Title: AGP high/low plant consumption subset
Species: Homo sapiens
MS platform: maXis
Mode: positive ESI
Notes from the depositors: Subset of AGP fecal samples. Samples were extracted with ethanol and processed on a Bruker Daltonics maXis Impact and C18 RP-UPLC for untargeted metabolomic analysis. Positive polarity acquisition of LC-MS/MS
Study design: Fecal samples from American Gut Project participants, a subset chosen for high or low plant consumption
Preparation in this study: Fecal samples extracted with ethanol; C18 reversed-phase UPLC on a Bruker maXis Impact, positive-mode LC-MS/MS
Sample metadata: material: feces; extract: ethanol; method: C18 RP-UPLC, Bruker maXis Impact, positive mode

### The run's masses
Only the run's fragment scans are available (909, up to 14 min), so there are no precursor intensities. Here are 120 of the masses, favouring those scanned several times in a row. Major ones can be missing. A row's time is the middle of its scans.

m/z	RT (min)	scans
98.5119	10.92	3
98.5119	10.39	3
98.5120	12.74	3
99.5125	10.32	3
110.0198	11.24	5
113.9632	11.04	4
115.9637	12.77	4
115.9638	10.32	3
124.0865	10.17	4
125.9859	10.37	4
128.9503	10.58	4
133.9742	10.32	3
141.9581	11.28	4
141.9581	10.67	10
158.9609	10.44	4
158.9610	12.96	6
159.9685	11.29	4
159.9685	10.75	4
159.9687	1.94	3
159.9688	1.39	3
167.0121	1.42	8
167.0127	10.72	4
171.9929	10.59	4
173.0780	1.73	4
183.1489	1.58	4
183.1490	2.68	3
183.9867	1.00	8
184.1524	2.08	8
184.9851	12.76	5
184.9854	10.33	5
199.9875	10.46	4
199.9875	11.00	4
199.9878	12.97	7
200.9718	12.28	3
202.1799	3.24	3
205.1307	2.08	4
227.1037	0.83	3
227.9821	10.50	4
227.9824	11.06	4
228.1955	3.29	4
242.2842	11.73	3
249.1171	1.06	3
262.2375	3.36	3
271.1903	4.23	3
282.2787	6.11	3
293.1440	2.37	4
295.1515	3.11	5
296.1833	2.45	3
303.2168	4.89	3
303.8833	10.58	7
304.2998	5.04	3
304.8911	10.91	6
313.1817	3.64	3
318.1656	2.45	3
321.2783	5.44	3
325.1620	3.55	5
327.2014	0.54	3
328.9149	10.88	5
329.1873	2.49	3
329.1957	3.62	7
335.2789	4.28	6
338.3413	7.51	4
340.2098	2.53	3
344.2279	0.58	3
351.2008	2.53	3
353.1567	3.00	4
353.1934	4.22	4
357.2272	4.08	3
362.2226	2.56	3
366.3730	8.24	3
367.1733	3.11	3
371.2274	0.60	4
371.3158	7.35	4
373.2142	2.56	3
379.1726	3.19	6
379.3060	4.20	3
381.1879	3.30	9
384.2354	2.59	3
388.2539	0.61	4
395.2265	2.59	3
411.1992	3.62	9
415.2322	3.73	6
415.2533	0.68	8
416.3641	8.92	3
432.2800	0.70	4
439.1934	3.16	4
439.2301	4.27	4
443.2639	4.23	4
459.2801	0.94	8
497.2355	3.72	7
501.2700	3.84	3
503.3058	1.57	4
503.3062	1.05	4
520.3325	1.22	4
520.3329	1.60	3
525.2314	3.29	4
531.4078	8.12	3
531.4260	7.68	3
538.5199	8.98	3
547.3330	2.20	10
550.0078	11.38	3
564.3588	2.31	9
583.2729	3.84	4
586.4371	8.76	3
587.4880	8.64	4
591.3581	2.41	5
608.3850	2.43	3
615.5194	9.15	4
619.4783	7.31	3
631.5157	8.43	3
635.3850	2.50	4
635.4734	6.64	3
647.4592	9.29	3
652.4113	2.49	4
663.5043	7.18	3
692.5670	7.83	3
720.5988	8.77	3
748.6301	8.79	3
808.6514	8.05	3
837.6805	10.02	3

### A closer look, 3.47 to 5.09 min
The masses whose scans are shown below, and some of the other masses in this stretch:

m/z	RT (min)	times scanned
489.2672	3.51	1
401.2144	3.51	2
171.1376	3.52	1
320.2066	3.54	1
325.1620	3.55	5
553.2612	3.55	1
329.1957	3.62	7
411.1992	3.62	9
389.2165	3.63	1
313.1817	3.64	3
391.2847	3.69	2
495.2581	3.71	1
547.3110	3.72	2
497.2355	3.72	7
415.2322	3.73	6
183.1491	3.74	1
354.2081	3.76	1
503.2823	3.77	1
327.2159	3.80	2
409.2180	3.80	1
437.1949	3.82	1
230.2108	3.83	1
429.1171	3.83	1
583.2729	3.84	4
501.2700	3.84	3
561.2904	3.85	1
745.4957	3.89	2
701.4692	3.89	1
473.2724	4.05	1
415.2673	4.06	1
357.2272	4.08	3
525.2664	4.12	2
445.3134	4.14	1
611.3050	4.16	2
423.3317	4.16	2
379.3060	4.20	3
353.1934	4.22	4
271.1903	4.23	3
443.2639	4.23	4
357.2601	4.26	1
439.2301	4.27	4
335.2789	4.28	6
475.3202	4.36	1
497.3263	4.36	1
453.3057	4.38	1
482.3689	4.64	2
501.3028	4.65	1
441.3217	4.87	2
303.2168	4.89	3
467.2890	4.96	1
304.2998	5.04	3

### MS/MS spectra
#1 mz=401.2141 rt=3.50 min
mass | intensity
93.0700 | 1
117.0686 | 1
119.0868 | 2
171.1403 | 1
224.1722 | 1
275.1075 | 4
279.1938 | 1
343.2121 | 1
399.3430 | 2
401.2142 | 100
By mass alone: 93.0700 C7H9+.

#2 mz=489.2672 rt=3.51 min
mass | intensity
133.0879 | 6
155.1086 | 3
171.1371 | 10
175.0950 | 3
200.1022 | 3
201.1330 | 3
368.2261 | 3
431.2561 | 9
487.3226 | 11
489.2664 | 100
Unassigned.

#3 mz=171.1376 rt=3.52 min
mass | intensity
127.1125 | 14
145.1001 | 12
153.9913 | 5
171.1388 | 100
C10H19O2+; most likely C10H18O2 as [M+H]+. No structure assigned.

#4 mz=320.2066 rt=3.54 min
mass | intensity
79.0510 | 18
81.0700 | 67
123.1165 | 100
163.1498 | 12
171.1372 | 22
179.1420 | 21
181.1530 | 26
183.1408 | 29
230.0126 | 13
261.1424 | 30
Ion formula probably C15H30NO6+.
Assigned peaks: 179.1420 C12H19O+ | 171.1372 C10H19O2+ | 123.1165 C9H15+ | 81.0700 C6H9+

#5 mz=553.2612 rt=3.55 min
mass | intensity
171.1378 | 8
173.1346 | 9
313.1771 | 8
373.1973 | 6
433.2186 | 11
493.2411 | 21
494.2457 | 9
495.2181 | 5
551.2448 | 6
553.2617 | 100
C26H42NaO11+; most likely C26H42O11 as [M+Na]+. No structure assigned.
Assigned peaks: 553.2617 C26H42NaO11+ precursor | 495.2181 C23H36NaO10+ (loss of C3H6O) | 373.1973 C20H30NaO5+ | 313.1771 C18H26NaO3+ | 171.1378 C10H19O2+

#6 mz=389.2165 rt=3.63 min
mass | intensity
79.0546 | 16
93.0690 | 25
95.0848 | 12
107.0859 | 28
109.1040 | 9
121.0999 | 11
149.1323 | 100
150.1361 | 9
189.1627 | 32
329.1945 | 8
C19H33O8+; most likely C19H32O8 as [M+H]+. No structure assigned.
Assigned peaks: 329.1945 C17H29O6+ (loss of C2H4O2) | 189.1627 C14H21+ | 149.1323 C11H17+ | 121.0999 C9H13+ | 107.0859 C8H11+ | 95.0848 C7H11+ | 93.0690 C7H9+ | 79.0546 C6H7+

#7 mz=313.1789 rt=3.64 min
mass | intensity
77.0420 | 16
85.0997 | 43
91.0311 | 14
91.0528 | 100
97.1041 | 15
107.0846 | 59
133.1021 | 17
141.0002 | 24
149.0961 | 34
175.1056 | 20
By mass alone: 149.0961 C10H13O+, 107.0846 C8H11+.

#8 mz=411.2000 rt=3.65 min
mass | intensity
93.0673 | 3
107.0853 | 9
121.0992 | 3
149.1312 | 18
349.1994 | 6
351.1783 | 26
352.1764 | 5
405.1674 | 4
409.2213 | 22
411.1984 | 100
Elutes with scan 6, and together they fit one molecule, C19H32O8, as [M+H]+ there and [M+Na]+ here. The ion is then C19H32NaO8+.
Assigned peaks: 411.1984 C19H32NaO8+ precursor | 349.1994 C18H30NaO5+ (loss of CH2O3) | 149.1312 C11H17+ | 107.0853 C8H11+

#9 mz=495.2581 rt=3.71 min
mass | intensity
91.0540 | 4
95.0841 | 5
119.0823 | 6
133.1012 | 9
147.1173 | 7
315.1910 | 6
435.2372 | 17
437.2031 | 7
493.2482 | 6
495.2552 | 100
Ion formula probably C26H39O9+.

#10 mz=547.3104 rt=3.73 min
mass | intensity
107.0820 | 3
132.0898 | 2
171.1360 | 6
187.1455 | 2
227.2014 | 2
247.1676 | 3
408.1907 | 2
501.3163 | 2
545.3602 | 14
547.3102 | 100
Not annotated.

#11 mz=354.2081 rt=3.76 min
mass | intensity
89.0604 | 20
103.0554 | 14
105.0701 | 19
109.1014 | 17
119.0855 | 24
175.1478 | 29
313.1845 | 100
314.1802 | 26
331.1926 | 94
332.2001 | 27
By mass alone: 119.0855 C9H11+, 109.1014 C8H13+, 105.0701 C8H9+, 89.0604 C4H9O2+.

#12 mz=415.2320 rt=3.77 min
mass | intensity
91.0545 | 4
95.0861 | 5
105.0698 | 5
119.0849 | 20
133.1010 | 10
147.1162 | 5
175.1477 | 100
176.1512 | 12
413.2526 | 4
C21H35O8+; most likely C21H34O8 as [M+H]+. No structure assigned.
Candidates for C21H34O8 [M+H]+, with the chance of each: CC(=O)OC(C)C=CC1=C(C)CC(OC2OC(CO)C(O)C(O)C2O)CC1(C)C (in silico): 0.11 | something else: 0.89
Assigned peaks: 175.1477 C13H19+ | 147.1162 C11H15+ | 133.1010 C10H13+ | 119.0849 C9H11+ | 105.0698 C8H9+ | 95.0861 C7H11+ | 91.0545 C7H7+

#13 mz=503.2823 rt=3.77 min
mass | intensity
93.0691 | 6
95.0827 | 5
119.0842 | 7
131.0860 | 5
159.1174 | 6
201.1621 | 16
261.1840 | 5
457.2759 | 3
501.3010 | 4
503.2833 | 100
Mass differences fit CH2O2 to 457.2759. By mass alone: 131.0860 C10H11+, 93.0691 C7H9+.

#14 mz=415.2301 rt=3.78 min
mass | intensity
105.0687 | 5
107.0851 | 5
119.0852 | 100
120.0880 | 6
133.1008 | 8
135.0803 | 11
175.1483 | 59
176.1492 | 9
C21H35O8+; most likely C21H34O8 as [M+H]+. No structure assigned.
Candidates for C21H34O8 [M+H]+, with the chance of each: CC(=O)OC(C)C=CC1=C(C)CC(OC2OC(CO)C(O)C(O)C2O)CC1(C)C (in silico): 0.11 | something else: 0.89
Assigned peaks: 175.1483 C13H19+ | 135.0803 C9H11O+ | 133.1008 C10H13+ | 119.0852 C9H11+ | 107.0851 C8H11+ | 105.0687 C8H9+

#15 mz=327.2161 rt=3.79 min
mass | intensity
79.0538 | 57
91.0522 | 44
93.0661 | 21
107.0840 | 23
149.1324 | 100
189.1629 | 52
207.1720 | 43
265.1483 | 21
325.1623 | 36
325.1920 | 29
Ion formula probably C18H31O5+.

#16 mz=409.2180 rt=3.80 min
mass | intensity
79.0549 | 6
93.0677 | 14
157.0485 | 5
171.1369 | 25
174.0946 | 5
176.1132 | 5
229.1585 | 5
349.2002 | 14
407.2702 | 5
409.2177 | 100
By mass alone: 79.0549 C6H7+.

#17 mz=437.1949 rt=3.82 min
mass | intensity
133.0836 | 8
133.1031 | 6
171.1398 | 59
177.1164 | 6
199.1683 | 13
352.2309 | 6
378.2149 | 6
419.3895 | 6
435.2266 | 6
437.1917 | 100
Unassigned.

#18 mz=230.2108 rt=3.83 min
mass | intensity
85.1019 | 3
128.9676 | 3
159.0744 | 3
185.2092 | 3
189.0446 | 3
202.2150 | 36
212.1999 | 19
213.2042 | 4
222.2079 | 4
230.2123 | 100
Ion formula probably C13H28NO2+. A better scan would help confirm this.
Assigned peaks: 230.2123 C13H28NO2+ precursor | 212.1999 C13H26NO+ (loss of H2O) | 202.2150 C12H28NO+ (loss of CO) | 85.1019 C6H13+

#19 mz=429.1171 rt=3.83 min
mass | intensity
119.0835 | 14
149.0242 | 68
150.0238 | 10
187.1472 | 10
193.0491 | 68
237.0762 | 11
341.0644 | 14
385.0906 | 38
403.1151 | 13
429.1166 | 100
Ion formula probably C22H21O9+.

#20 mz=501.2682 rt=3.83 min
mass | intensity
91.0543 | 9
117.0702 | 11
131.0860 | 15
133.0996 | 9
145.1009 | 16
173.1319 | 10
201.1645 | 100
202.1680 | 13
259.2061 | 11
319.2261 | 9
C25H41O10+; most likely C25H40O10 as [M+H]+. No structure assigned.

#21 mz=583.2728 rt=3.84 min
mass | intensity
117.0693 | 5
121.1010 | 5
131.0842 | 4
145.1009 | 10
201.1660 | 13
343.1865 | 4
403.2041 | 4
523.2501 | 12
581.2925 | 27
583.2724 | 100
Mass differences fit C2H4O2 to 523.2501. By mass alone: 145.1009 C11H13+, 121.1010 C9H13+, 117.0693 C9H9+.

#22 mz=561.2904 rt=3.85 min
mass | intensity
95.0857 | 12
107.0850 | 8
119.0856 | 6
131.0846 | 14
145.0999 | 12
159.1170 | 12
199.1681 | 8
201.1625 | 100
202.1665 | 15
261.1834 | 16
By mass alone: 159.1170 C12H15+, 145.0999 C11H13+, 131.0846 C10H11+, 119.0856 C9H11+, 107.0850 C8H11+, 95.0857 C7H11+.

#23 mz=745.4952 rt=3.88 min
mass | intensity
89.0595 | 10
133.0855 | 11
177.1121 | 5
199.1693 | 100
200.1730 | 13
Tentatively CCCCCCCCCC(=O)OCCOCCOCCOCCOCCOCCOCCOCCOCCOCCOCCOCCOCCO (C36H72O15, [M+H]+).
Candidates for C36H72O15 [M+H]+, with the chance of each: CCCCCCCCCC(=O)OCCOCCOCCOCCOCCOCCOCCOCCOCCOCCOCCOCCOCCO: 0.68 | something else: 0.32
Assigned peaks: 199.1693 C12H23O2+ | 177.1121 C8H17O4+ | 133.0855 C6H13O3+ | 89.0595 C4H9O2+

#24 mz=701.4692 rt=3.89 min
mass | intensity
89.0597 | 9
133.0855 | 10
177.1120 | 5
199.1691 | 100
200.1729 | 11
Tentatively CCCCCCCCCC(=O)OCCOCCOCCOCCOCCOCCOCCOCCOCCOCCOCCOCCO (C34H68O14, [M+H]+). Likely class: Fatty Acyls.
Candidates for C34H68O14 [M+H]+, with the chance of each: CCCCCCCCCC(=O)OCCOCCOCCOCCOCCOCCOCCOCCOCCOCCOCCOCCO: 0.58 | something else: 0.42
Assigned peaks: 199.1691 C12H23O2+ | 177.1120 C8H17O4+ | 133.0855 C6H13O3+ | 89.0597 C4H9O2+

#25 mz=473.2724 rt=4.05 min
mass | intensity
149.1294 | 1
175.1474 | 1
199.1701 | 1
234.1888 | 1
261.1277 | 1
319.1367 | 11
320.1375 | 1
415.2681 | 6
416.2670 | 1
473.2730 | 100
Tentatively CCCCCCCCCC(=O)OCCOCCOCCOCCOCCOCC(=O)O (C22H42O9, [M+Na]+).
Candidates for C22H42O9 [M+Na]+, with the chance of each: CCCCCCCCCC(=O)OCCOCCOCCOCCOCCOCC(=O)O: 0.53 | something else: 0.47
Assigned peaks: 473.2730 C22H42NaO9+ precursor | 415.2681 C22H39O7+ | 175.1474 C13H19+

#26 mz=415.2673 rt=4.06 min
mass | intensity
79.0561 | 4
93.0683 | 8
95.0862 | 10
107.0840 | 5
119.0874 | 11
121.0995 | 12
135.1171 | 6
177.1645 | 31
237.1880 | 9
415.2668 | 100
By mass alone: 135.1171 C10H15+, 95.0862 C7H11+.

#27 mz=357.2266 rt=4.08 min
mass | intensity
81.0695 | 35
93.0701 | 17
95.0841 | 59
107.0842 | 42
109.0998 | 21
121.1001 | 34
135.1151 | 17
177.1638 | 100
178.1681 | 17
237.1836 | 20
C19H33O6+; most likely C19H32O6 as [M+H]+. No structure assigned. A better scan would help confirm this.
Assigned peaks: 237.1836 C15H25O2+ | 177.1638 C13H21+ | 121.1001 C9H13+ | 93.0701 C7H9+ | 81.0695 C6H9+

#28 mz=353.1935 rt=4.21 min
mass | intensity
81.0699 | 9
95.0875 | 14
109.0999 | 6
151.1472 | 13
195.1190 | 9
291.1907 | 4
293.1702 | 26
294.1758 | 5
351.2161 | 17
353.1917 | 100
C17H30NaO6+; most likely C17H30O6 as [M+Na]+. No structure assigned.
Candidates for C17H30O6 [M+Na]+, with the chance of each: CCCCCCCCC(OC(C)=O)C(COC(C)=O)OC(C)=O (in silico): 0.05 | 2,2-bis(acetyloxymethyl)nonyl acetate, CCCCCCCC(COC(C)=O)(COC(C)=O)COC(C)=O: 0.05 | something else: 0.90
Assigned peaks: 353.1917 C17H30NaO6+ precursor | 293.1702 C15H26NaO4+ (loss of C2H4O2) | 291.1907 C16H28NaO3+ (loss of CH2O3) | 151.1472 C11H19+ | 109.0999 C8H13+ | 81.0699 C6H9+

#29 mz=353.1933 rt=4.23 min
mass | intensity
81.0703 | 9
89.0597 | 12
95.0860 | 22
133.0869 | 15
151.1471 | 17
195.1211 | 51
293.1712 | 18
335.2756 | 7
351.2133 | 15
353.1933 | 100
C17H30NaO6+; most likely C17H30O6 as [M+Na]+. No structure assigned.
Candidates for C17H30O6 [M+Na]+, with the chance of each: CCCCCCCCC(OC(C)=O)C(COC(C)=O)OC(C)=O (in silico): 0.05 | 2,2-bis(acetyloxymethyl)nonyl acetate, CCCCCCCC(COC(C)=O)(COC(C)=O)COC(C)=O: 0.05 | something else: 0.90
Assigned peaks: 353.1933 C17H30NaO6+ precursor | 293.1712 C15H26NaO4+ (loss of C2H4O2) | 195.1211 C8H19O5+ | 151.1471 C11H19+ | 95.0860 C7H11+ | 89.0597 C4H9O2+ | 81.0703 C6H9+

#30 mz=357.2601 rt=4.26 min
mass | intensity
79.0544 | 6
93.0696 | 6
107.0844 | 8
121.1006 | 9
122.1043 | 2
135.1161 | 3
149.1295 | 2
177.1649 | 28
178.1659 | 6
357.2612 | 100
The ion is C18H38NaO5+. This ion alone may not settle the call.

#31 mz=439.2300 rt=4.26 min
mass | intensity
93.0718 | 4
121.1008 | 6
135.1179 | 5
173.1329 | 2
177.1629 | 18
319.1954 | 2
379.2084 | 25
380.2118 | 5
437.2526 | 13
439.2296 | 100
C21H36NaO8+; most likely C21H36O8 as [M+Na]+. No structure assigned. Likely class: Carboxylic acids and derivatives.
Assigned peaks: 439.2296 C21H36NaO8+ precursor | 379.2084 C19H32NaO6+ (loss of C2H4O2) | 177.1629 C13H21+ | 173.1329 C13H17+ | 121.1008 C9H13+

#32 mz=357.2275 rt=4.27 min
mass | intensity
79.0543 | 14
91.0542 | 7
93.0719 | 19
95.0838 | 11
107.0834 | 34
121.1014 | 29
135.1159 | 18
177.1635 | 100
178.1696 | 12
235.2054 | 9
C19H33O6+; most likely C19H32O6 as [M+H]+. No structure assigned.
Assigned peaks: 235.2054 C16H27O+ | 177.1635 C13H21+ | 135.1159 C10H15+ | 121.1014 C9H13+ | 91.0542 C7H7+ | 79.0543 C6H7+

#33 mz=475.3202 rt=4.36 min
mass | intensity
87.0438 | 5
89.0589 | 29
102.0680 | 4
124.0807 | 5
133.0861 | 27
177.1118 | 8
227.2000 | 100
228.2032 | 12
By mass alone: 133.0861 C6H13O3+, 89.0589 C4H9O2+.

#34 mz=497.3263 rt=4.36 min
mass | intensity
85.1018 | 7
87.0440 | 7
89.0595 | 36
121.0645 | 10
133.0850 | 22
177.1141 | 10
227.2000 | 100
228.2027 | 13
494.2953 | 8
By mass alone: 89.0595 C4H9O2+, 87.0440 C4H7O2+, 85.1018 C6H13+.

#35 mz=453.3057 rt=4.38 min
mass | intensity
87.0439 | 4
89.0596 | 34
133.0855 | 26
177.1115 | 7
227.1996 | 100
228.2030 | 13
Tentative formulas, best first: C22H45O9+ 0.63. The first would be C22H44O9 as [M+H]+. Under C22H45O9+: peaks explained: 227.1996 C14H27O2+, 177.1115 C8H17O4+, 133.0855 C6H13O3+, 89.0596 C4H9O2+, 87.0439 C4H7O2+.

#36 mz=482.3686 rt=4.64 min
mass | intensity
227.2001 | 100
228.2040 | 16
[M+NH4]+ of C24H48O8; probably CCCCCCCCCCCC(=O)OCCOCCOCCOCCOCCOCCO or a near isomer.
Assigned peaks: 227.2001 C14H27O2+

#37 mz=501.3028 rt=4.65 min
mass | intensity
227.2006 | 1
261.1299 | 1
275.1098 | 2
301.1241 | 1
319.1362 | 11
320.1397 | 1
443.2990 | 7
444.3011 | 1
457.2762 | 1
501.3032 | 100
[M+Na]+ of C24H46O9; probably CCCCCCCCCCCC(=O)OCCOCCOCCOCCOCCOCC(=O)O or a near isomer.
Assigned peaks: 501.3032 C24H46NaO9+ precursor | 301.1241 C12H22NaO7+ | 275.1098 C10H20NaO7+ | 261.1299 C10H22NaO6+ | 227.2006 C14H27O2+

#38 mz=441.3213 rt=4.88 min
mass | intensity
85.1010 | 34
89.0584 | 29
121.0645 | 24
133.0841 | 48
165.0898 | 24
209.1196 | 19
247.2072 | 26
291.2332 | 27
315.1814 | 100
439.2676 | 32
The ion is C25H45O6+. A better scan would help confirm this.

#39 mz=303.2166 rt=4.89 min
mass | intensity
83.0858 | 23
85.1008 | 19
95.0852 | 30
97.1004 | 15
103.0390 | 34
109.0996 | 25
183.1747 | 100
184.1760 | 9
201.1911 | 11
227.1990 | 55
C16H31O5+; most likely C16H30O5 as [M+H]+. No structure assigned.
Candidates for C16H30O5 [M+H]+, with the chance of each: 2-(2-dodecanoyloxyethoxy)acetic acid, CCCCCCCCCCCC(=O)OCCOCC(=O)O: 0.18 | something else: 0.82
Assigned peaks: 227.1990 C14H27O2+ (loss of C2H4O3) | 183.1747 C12H23O+ | 103.0390 C4H7O3+ | 97.1004 C7H13+ | 95.0852 C7H11+ | 85.1008 C6H13+ | 83.0858 C6H11+

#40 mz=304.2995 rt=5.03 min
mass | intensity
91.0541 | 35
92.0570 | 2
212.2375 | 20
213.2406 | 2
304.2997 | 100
Benzododecinium, CCCCCCCCCCCC[N+](C)(C)Cc1ccccc1 or a close isomer (C21H38N, [M]+).
Assigned peaks: 304.2997 C21H38N+ precursor | 212.2375 C14H30N+ (loss of C7H8) | 91.0541 C7H7+

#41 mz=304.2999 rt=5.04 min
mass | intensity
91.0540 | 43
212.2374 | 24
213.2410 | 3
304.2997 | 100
Benzododecinium, CCCCCCCCCCCC[N+](C)(C)Cc1ccccc1 or a close isomer (C21H38N, [M]+).
Assigned peaks: 304.2997 C21H38N+ precursor | 212.2374 C14H30N+ (loss of C7H8) | 91.0540 C7H7+

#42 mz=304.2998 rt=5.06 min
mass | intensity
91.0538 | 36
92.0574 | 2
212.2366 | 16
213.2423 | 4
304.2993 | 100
Benzododecinium, CCCCCCCCCCCC[N+](C)(C)Cc1ccccc1 or a close isomer (C21H38N, [M]+).
Assigned peaks: 304.2993 C21H38N+ precursor | 212.2366 C14H30N+ (loss of C7H8) | 91.0538 C7H7+

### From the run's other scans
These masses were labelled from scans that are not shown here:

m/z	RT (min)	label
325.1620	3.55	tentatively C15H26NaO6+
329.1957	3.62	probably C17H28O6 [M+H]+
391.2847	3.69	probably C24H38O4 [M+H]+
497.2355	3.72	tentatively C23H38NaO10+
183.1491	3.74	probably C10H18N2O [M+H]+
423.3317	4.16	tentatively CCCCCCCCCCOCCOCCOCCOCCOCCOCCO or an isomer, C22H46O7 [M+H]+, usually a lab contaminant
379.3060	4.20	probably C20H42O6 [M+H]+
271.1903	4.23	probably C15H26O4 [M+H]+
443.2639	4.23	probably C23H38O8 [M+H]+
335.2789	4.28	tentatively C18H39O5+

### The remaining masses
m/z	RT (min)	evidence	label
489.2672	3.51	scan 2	unknown
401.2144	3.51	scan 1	unknown
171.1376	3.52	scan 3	probably C10H18O2 [M+H]+
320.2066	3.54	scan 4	tentatively C15H30NO6+
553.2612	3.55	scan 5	probably C26H42O11 [M+Na]+
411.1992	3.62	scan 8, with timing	probably [M+Na]+ of the molecule that gives 389.2165 (C19H32O8)
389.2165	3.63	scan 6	probably C19H32O8 [M+H]+
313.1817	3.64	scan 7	unknown
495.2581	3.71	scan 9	tentatively C26H39O9+
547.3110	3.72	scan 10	unknown
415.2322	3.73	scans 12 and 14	probably C21H34O8 [M+H]+
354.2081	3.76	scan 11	unknown
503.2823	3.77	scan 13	unknown
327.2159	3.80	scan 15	tentatively C18H31O5+
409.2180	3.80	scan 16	unknown
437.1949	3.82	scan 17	unknown
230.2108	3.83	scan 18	tentatively C13H28NO2+
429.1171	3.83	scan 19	tentatively C22H21O9+
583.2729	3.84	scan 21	unknown
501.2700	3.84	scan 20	probably C25H40O10 [M+H]+
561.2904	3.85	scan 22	unknown
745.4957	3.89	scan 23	tentatively CCCCCCCCCC(=O)OCCOCCOCCOCCOCCOCCOCCOCCOCCOCCOCCOCCOCCO, C36H72O15 [M+H]+, usually a lab contaminant
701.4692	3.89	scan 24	tentatively CCCCCCCCCC(=O)OCCOCCOCCOCCOCCOCCOCCOCCOCCOCCOCCOCCO, C34H68O14 [M+H]+, usually a lab contaminant
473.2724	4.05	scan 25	tentatively CCCCCCCCCC(=O)OCCOCCOCCOCCOCCOCC(=O)O, C22H42O9 [M+Na]+, usually a lab contaminant
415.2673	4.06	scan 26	unknown
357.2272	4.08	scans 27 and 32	probably C19H32O6 [M+H]+
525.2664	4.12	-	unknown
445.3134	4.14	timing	probably [M+Na]+ of the molecule that gives 423.3317 (tentatively CCCCCCCCCCOCCOCCOCCOCCOCCOCCO or an isomer), usually a lab contaminant
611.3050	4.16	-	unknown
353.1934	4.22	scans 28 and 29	probably C17H30O6 [M+Na]+
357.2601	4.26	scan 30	probably C18H38NaO5+
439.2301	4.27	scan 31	probably C21H36O8 [M+Na]+
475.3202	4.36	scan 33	unknown
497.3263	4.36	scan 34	unknown
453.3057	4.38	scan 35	unknown
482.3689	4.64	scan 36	likely CCCCCCCCCCCC(=O)OCCOCCOCCOCCOCCOCCO or an isomer, C24H48O8 [M+NH4]+, usually a lab contaminant
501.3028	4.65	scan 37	likely CCCCCCCCCCCC(=O)OCCOCCOCCOCCOCCOCC(=O)O or an isomer, C24H46O9 [M+Na]+, usually a lab contaminant
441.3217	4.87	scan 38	probably C25H45O6+
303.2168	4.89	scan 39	probably C16H30O5 [M+H]+
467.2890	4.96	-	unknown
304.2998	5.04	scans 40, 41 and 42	Benzododecinium or an isomer, C21H38N [M]+, usually a lab contaminant

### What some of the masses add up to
- At 3.63 min, 2 masses probably come from one molecule, C19H32O8: 389.2165 [M+H]+ and 411.1992 [M+Na]+.
- At 4.16 min, 2 masses probably come from one molecule, tentatively CCCCCCCCCCOCCOCCOCCOCCOCCOCCO or an isomer (C22H46O7), usually a lab contaminant: 423.3317 [M+H]+ and 445.3134 [M+Na]+.